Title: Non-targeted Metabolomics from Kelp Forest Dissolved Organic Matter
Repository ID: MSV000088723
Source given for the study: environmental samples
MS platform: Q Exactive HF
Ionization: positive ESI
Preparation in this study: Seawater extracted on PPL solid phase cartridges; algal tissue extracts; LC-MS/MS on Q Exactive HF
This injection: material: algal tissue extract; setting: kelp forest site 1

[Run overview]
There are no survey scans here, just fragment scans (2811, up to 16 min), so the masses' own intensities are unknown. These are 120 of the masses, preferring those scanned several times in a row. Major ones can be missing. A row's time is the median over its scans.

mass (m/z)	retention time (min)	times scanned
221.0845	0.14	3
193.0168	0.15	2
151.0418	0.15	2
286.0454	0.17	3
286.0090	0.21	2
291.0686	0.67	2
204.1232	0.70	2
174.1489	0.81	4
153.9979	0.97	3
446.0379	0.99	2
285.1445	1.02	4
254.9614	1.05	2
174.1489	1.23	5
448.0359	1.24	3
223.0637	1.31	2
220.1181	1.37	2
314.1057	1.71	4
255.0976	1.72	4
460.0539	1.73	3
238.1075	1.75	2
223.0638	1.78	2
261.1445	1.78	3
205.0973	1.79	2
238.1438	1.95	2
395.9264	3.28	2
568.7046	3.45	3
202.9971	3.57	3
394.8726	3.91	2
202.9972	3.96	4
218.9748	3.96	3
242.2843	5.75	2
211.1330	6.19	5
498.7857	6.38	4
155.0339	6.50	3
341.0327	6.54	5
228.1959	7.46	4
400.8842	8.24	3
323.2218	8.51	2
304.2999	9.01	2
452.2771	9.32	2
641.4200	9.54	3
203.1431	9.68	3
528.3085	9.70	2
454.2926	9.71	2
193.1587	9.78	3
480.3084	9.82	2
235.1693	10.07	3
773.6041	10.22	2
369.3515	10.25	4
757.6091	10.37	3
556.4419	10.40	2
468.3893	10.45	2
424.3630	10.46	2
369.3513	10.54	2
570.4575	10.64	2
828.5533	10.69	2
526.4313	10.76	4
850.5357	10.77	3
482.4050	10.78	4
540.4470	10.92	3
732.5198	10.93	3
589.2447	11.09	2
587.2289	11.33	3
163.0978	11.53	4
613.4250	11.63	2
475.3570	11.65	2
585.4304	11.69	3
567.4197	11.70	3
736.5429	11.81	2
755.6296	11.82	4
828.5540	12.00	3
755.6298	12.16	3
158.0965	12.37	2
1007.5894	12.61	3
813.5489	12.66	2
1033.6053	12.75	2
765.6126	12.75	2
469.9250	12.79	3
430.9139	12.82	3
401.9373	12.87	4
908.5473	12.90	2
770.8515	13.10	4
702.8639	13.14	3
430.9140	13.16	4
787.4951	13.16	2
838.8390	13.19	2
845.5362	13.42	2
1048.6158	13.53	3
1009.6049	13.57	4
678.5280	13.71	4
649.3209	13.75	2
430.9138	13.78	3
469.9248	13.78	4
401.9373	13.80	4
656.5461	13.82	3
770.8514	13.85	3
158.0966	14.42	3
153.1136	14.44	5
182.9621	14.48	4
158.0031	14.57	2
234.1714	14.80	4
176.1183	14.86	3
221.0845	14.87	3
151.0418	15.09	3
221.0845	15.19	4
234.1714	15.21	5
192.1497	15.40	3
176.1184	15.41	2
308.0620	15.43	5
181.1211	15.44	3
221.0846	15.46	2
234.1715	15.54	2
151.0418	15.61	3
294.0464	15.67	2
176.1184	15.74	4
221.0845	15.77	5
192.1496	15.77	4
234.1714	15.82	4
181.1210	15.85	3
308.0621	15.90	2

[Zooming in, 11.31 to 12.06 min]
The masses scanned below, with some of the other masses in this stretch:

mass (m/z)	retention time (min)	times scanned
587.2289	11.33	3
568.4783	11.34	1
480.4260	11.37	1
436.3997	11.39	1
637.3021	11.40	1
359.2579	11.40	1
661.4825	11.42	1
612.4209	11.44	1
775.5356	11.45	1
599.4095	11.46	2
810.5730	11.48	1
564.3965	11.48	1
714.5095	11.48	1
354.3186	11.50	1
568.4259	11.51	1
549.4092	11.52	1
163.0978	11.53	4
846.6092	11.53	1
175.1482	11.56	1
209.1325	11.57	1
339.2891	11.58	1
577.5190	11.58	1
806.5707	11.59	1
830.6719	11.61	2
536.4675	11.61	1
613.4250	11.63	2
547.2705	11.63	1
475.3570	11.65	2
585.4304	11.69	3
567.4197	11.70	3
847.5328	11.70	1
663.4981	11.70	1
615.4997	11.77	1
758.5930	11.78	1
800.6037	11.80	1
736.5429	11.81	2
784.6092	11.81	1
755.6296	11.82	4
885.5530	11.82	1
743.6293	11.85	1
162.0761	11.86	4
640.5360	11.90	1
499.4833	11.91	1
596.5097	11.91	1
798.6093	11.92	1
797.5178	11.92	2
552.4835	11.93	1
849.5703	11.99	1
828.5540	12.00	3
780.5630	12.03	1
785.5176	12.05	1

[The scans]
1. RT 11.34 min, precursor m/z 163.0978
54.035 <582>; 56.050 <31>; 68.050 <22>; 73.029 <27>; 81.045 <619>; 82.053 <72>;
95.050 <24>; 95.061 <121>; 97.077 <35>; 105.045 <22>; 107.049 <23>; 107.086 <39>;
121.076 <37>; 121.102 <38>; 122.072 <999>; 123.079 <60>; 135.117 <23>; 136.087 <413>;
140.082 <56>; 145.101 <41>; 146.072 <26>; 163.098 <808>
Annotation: Ion formula C8H11N4+; adduct and structure open.
Peaks: 54.035 C3H4N+; 81.045 C4H5N2+; 95.061 C5H7N2+; 122.072 C6H8N3+; 136.087 C7H10N3+; 163.098 C8H11N4+ (precursor)

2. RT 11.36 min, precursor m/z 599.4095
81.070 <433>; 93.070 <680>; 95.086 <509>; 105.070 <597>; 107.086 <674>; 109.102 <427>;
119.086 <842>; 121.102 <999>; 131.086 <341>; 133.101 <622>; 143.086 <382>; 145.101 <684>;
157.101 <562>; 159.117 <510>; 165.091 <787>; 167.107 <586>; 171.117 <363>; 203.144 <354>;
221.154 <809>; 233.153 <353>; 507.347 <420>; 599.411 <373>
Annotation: Ion formula C40H55O4+; adduct and structure open. Likely class: Prenol lipids.
Peaks: 81.070 C6H9+; 93.070 C7H9+; 95.086 C7H11+; 105.070 C8H9+; 107.086 C8H11+; 109.102 C8H13+; 119.086 C9H11+; 121.102 C9H13+; 131.086 C10H11+; 133.101 C10H13+; 143.086 C11H11+; 145.101 C11H13+; 157.101 C12H13+; 159.117 C12H15+; 165.091 C10H13O2+; 167.107 C10H15O2+; 171.117 C13H15+; 203.144 C14H19O+; 221.154 C14H21O2+; 233.153 C15H21O2+; 507.347 C33H47O4+; 599.411 C40H55O4+ (precursor)

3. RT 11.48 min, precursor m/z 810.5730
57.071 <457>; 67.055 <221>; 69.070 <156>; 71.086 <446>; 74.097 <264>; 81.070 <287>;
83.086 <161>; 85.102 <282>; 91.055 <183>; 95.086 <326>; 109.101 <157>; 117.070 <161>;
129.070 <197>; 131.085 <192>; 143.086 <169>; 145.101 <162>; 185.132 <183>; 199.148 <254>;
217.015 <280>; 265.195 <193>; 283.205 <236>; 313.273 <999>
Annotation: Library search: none. No formula scored well. Low-mass fragments fit 143.086 C11H11+, 131.085 C10H11+, 129.070 C10H9+, 117.070 C9H9+, 109.101 C8H13+, 95.086 C7H11+, 91.055 C7H7+, 85.102 C6H13+, 83.086 C6H11+, 81.070 C6H9+, 71.086 C5H11+, 69.070 C5H9+, 67.055 C5H7+.

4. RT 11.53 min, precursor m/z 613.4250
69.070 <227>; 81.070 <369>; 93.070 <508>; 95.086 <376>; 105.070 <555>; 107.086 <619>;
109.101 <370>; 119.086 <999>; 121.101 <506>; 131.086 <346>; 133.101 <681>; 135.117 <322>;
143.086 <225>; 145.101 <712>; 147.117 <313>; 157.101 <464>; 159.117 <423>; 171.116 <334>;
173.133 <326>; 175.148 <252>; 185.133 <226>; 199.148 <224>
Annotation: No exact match. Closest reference: Astaxanthin, CC(C=CC=C(C)C=CC1C(C)C(=O)C(=O)CC1(C)C)=CC=CC=C(C)C=CC=C(C)C=CC1C(C)C(=O)C(=O)CC1(C)C ([M+H]+ 597.3938), shifted by +16.0313 (+CH4). So [M+H]+ of C41H56O4. The link is tentative.
Peaks: 69.070 C5H9+; 81.070 C6H9+; 93.070 C7H9+; 95.086 C7H11+; 105.070 C8H9+; 107.086 C8H11+; 109.101 C8H13+; 119.086 C9H11+; 121.101 C9H13+; 131.086 C10H11+; 133.101 C10H13+; 135.117 C10H15+; 143.086 C11H11+; 145.101 C11H13+; 147.117 C11H15+; 157.101 C12H13+; 159.117 C12H15+; 171.116 C13H15+; 173.133 C13H17+; 175.148 C13H19+; 185.133 C14H17+; 199.148 C15H19+

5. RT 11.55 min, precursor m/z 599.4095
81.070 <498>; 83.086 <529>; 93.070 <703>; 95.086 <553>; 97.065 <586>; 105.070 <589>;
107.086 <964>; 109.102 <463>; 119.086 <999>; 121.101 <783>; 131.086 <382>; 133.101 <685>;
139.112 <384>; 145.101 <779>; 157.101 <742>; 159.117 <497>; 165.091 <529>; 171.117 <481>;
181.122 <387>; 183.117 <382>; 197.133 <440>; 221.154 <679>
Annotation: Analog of Astaxanthin (CC(C=CC=C(C)C=CC1C(C)C(=O)C(=O)CC1(C)C)=CC=CC=C(C)C=CC=C(C)C=CC1C(C)C(=O)C(=O)CC1(C)C); mass difference +2.0157, +H2. So [M+H]+ of C40H54O4. The formula is firmer than the structure.
Peaks: 81.070 C6H9+; 83.086 C6H11+; 93.070 C7H9+; 95.086 C7H11+; 97.065 C6H9O+; 105.070 C8H9+; 107.086 C8H11+; 109.102 C8H13+; 119.086 C9H11+; 121.101 C9H13+; 131.086 C10H11+; 133.101 C10H13+; 139.112 C9H15O+; 145.101 C11H13+; 157.101 C12H13+; 159.117 C12H15+; 171.117 C13H15+; 183.117 C14H15+; 197.133 C15H17+

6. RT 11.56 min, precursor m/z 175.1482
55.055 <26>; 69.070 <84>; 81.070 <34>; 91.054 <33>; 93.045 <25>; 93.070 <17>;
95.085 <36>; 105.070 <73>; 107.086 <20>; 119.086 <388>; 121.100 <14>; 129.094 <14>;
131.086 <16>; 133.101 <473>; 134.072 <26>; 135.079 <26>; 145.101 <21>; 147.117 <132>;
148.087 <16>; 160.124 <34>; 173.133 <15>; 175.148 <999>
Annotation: Ion formula C13H19+; adduct and structure open.
Peaks: 55.055 C4H7+; 69.070 C5H9+; 81.070 C6H9+; 91.054 C7H7+; 95.085 C7H11+; 105.070 C8H9+; 107.086 C8H11+; 119.086 C9H11+; 133.101 C10H13+; 145.101 C11H13+; 147.117 C11H15+; 175.148 C13H19+ (precursor)
Chance of each structure for C13H20O [M+H-H2O]+: 2,5,5-trimethyl-1,3,6,7-tetrahydronaphthalen-2-ol, CC1(O)CC=C2C(=CCCC2(C)C)C1, p=0.12; CC1=CC2=CC(O)CC(C)(C)C2CC1 (in silico), p=0.03; none of these, p=0.85

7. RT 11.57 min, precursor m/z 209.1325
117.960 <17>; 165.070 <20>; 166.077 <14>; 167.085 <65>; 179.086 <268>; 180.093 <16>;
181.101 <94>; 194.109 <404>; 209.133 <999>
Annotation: Ion formula C16H17+; adduct and structure open.
Peaks: 165.070 C13H9+; 167.085 C13H11+; 179.086 C14H11+; 181.101 C14H13+; 194.109 C15H14+•; 209.133 C16H17+ (precursor)

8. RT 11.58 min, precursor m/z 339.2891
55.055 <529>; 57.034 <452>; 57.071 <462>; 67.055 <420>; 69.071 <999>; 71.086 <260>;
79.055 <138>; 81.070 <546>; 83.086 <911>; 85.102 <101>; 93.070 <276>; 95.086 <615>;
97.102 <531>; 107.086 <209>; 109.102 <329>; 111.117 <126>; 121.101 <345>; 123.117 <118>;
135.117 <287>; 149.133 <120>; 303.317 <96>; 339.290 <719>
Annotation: Ion formula C21H39O3+; adduct and structure open. Likely class: Glycerolipids.
Peaks: 55.055 C4H7+; 57.034 C3H5O+; 57.071 C4H9+; 67.055 C5H7+; 69.071 C5H9+; 71.086 C5H11+; 79.055 C6H7+; 81.070 C6H9+; 83.086 C6H11+; 85.102 C6H13+; 93.070 C7H9+; 95.086 C7H11+; 97.102 C7H13+; 107.086 C8H11+; 109.102 C8H13+; 111.117 C8H15+; 121.101 C9H13+; 123.117 C9H15+; 135.117 C10H15+; 149.133 C11H17+; 339.290 C21H39O3+ (precursor)

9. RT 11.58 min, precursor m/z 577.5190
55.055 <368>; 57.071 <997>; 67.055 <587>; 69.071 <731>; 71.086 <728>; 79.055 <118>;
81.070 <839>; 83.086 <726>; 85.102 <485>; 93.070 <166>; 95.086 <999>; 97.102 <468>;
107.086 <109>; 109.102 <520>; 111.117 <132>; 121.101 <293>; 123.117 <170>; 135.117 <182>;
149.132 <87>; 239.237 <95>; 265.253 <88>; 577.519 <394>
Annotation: Ion formula C37H69O4+; adduct and structure open. Likely class: Glycerolipids.
Peaks: 55.055 C4H7+; 57.071 C4H9+; 67.055 C5H7+; 69.071 C5H9+; 71.086 C5H11+; 79.055 C6H7+; 81.070 C6H9+; 83.086 C6H11+; 85.102 C6H13+; 93.070 C7H9+; 95.086 C7H11+; 97.102 C7H13+; 107.086 C8H11+; 109.102 C8H13+; 111.117 C8H15+; 121.101 C9H13+; 123.117 C9H15+; 135.117 C10H15+; 149.132 C11H17+; 239.237 C16H31O+; 265.253 C18H33O+; 577.519 C37H69O4+ (precursor)

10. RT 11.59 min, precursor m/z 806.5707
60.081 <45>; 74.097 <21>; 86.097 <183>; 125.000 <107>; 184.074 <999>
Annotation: Fragments are those of a phosphatidylcholine. Mass fits PC 38:6, C46H80NO8P, as [M+H]+. Only the total of carbons and double bonds is known.
Peaks: 60.081 C3H10N+; 86.097 C5H12N+; 125.000 C2H6O4P+; 184.074 C5H15NO4P+

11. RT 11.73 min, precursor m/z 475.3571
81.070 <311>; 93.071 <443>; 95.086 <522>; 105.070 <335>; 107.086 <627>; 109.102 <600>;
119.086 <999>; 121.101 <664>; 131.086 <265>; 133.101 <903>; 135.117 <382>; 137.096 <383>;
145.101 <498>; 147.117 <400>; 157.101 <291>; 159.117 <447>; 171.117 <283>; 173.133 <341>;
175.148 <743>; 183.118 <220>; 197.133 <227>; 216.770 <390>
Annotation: The ion is best explained as C33H47O2+.
Peaks: 81.070 C6H9+; 93.071 C7H9+; 95.086 C7H11+; 105.070 C8H9+; 107.086 C8H11+; 109.102 C8H13+; 119.086 C9H11+; 121.101 C9H13+; 131.086 C10H11+; 133.101 C10H13+; 135.117 C10H15+; 137.096 C9H13O+; 145.101 C11H13+; 147.117 C11H15+; 157.101 C12H13+; 159.117 C12H15+; 171.117 C13H15+; 173.133 C13H17+; 175.148 C13H19+; 183.118 C14H15+; 197.133 C15H17+

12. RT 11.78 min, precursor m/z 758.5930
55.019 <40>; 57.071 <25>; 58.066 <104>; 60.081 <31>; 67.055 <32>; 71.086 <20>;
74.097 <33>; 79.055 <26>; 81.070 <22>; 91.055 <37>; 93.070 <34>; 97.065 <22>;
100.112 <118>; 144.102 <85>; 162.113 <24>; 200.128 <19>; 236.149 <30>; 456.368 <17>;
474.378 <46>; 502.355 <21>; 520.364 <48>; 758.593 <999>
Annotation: [M+H]+ of DGTS 36:5, C46H79NO7 (rule-based lipid annotation).
Peaks: 55.019 C3H3O+; 57.071 C4H9+; 58.066 C3H8N+; 67.055 C5H7+; 71.086 C5H11+; 74.097 C4H12N+; 79.055 C6H7+; 81.070 C6H9+; 91.055 C7H7+; 93.070 C7H9+; 97.065 C6H9O+; 100.112 C6H14N+; 144.102 C7H14NO2+; 162.113 C7H16NO3+; 200.128 C10H18NO3+; 236.149 C10H22NO5+; 502.355 C30H48NO5+; 520.364 C30H50NO6+; 758.593 C46H80NO7+ (precursor)

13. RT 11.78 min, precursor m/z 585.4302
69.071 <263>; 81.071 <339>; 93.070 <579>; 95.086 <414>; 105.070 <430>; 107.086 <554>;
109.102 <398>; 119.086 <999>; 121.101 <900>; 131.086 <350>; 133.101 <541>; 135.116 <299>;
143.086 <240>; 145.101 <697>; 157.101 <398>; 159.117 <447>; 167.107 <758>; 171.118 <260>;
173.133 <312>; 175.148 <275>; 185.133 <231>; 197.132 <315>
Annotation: Level 3: C40H56O3 | [M+H]+ | Antheraxanthin or isomer | CC(C=CC=C(C)C=CC1=C(C)CC(O)CC1(C)C)=CC=CC=C(C)C=CC=C(C)C=CC12OC1(C)CC(O)CC2(C)C.
Peaks: 93.070 C7H9+; 95.086 C7H11+; 105.070 C8H9+; 107.086 C8H11+; 109.102 C8H13+; 119.086 C9H11+; 121.101 C9H13+; 131.086 C10H11+; 133.101 C10H13+; 135.116 C10H15+; 143.086 C11H11+; 145.101 C11H13+; 157.101 C12H13+; 159.117 C12H15+; 171.118 C13H15+; 173.133 C13H17+; 175.148 C13H19+; 185.133 C14H17+; 197.132 C15H17+

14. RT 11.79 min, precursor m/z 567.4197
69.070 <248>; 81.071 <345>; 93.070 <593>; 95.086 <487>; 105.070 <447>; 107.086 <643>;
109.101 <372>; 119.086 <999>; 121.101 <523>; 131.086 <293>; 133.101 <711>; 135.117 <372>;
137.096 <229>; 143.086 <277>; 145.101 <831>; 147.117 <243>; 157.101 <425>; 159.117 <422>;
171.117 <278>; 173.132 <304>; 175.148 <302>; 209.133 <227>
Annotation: Appears at about the same time as scan 13, and the two masses fit one molecule, C40H56O3, as [M+H]+ there and [M+H-H2O]+ here. So this ion is probably C40H55O2+.
Peaks: 69.070 C5H9+; 81.071 C6H9+; 93.070 C7H9+; 95.086 C7H11+; 105.070 C8H9+; 107.086 C8H11+; 109.101 C8H13+; 119.086 C9H11+; 121.101 C9H13+; 131.086 C10H11+; 133.101 C10H13+; 135.117 C10H15+; 137.096 C9H13O+; 143.086 C11H11+; 145.101 C11H13+; 147.117 C11H15+; 157.101 C12H13+; 159.117 C12H15+; 171.117 C13H15+; 173.132 C13H17+; 175.148 C13H19+; 209.133 C16H17+

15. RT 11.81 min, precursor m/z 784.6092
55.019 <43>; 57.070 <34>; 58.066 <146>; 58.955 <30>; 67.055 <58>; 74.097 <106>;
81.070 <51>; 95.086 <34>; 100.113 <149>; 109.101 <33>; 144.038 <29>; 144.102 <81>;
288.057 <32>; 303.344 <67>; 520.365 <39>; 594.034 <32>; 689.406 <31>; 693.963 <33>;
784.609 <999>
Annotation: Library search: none. No formula scored well. Low-mass fragments fit 144.102 C7H14NO2+, 109.101 C8H13+, 100.113 C6H14N+, 95.086 C7H11+, 81.070 C6H9+, 74.097 C4H12N+, 67.055 C5H7+, 57.070 C4H9+.

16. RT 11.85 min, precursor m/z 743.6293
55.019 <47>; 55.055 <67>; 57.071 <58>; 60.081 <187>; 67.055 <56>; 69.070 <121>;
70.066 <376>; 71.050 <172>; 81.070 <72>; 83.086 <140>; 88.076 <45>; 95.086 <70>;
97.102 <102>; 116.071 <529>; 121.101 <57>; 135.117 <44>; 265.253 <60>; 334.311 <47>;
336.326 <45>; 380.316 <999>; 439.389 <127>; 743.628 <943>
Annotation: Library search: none. No formula scored well. Low-mass fragments fit 121.101 C9H13+, 116.071 C5H10NO2+, 97.102 C7H13+, 95.086 C7H11+, 83.086 C6H11+, 81.070 C6H9+, 71.050 C4H7O+, 70.066 C4H8N+, 69.070 C5H9+.

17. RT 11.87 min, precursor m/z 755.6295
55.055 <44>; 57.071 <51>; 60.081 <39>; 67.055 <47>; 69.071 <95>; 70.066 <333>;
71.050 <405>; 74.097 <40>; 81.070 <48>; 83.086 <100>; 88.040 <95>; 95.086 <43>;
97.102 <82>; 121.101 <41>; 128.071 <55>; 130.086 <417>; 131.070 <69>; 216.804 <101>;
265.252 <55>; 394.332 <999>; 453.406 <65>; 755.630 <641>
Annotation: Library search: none. No formula scored well. Low-mass fragments fit 131.070 C6H11O3+, 130.086 C6H12NO2+, 128.071 C6H10NO2+, 97.102 C7H13+, 88.040 C3H6NO2+, 83.086 C6H11+, 70.066 C4H8N+.

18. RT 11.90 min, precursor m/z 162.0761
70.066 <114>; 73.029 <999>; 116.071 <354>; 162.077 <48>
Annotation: Ion formula C6H12NO4+; adduct and structure open.
Peaks: 70.066 C4H8N+; 73.029 C3H5O2+; 116.071 C5H10NO2+; 162.077 C6H12NO4+ (precursor)

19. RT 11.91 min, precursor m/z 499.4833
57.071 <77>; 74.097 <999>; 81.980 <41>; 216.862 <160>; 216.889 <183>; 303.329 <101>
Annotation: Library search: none. Ranked ion formulas (unconfirmed): C30H63N2O3+ 0.34. Low-mass fragments fit 74.097 C4H12N+.

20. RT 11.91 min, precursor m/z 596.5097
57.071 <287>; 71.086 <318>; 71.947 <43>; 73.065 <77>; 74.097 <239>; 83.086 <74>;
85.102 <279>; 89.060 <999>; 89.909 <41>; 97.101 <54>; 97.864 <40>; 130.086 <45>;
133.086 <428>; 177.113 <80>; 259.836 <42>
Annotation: Best ion formula, uncertain: C32H70NO8+. Likely class: Organooxygen compounds.
Peaks: 57.071 C4H9+; 71.086 C5H11+; 73.065 C4H9O+; 83.086 C6H11+; 85.102 C6H13+; 97.101 C7H13+

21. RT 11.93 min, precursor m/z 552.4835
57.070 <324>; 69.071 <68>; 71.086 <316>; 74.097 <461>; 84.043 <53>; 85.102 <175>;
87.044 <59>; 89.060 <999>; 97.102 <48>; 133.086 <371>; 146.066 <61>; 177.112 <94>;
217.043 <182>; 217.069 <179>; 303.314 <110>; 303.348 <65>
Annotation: Ion formula C30H66NO7+; adduct and structure open. Likely class: Organooxygen compounds.
Peaks: 57.070 C4H9+; 69.071 C5H9+; 71.086 C5H11+; 85.102 C6H13+; 87.044 C4H7O2+; 97.102 C7H13+

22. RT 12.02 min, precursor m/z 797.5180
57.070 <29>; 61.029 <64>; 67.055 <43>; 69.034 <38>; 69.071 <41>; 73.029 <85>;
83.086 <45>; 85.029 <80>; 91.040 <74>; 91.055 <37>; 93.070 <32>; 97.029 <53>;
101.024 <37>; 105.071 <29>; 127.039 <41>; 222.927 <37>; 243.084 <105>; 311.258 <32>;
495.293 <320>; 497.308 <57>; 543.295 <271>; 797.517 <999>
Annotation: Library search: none. No formula scored well. Low-mass fragments fit 127.039 C6H7O3+, 101.024 C4H5O3+, 97.029 C5H5O2+, 93.070 C7H9+, 91.055 C7H7+, 91.040 C3H7O3+, 85.029 C4H5O2+, 83.086 C6H11+, 67.055 C5H7+, 57.070 C4H9+.

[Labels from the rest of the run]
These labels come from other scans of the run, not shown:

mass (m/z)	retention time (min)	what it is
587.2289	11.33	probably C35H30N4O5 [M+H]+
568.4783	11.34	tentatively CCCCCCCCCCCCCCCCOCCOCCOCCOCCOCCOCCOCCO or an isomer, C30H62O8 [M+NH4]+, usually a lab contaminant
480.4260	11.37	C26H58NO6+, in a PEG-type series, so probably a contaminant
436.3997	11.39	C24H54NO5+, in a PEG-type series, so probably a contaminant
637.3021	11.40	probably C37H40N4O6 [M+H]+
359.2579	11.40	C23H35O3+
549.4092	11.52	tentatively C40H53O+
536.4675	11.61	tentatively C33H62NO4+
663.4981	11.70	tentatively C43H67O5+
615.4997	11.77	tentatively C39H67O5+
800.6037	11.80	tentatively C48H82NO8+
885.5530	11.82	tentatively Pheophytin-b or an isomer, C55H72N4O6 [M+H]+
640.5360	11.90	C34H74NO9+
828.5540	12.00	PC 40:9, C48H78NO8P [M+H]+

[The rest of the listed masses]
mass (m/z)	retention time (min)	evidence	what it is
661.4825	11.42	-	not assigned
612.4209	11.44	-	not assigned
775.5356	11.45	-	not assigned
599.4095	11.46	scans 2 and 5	probably C40H54O4 [M+H]+
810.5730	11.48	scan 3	not assigned
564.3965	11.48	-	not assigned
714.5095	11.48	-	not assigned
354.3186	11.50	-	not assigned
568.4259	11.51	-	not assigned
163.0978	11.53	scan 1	C8H11N4+
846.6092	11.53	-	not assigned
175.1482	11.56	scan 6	C13H19+
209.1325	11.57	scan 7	C16H17+
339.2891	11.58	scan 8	C21H39O3+
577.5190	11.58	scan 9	C37H69O4+
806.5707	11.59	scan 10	PC 38:6, C46H80NO8P [M+H]+
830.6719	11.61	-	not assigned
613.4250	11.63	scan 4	probably C41H56O4 [M+H]+
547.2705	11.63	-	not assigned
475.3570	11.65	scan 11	C33H47O2+
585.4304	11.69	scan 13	tentatively Antheraxanthin or an isomer, C40H56O3 [M+H]+
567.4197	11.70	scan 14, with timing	probably [M+H-H2O]+ of the molecule that gives 585.4304 (tentatively Antheraxanthin or an isomer)
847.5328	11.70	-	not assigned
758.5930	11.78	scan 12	DGTS 36:5, C46H79NO7 [M+H]+
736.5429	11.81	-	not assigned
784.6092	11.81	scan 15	not assigned
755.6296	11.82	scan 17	not assigned
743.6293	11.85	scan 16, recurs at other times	not assigned (perhaps background, or a peak's tail)
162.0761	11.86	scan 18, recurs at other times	C6H12NO4+ (perhaps background, or a peak's tail)
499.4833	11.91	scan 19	not assigned
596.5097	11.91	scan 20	tentatively C32H70NO8+
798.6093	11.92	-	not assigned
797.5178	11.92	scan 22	not assigned
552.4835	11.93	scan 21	C30H66NO7+
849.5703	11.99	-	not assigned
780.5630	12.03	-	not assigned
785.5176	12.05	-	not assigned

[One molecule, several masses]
- At 11.69 min, 2 masses probably come from one molecule, tentatively Antheraxanthin or an isomer (C40H56O3): 585.4304 [M+H]+ and 567.4197 [M+H-H2O]+.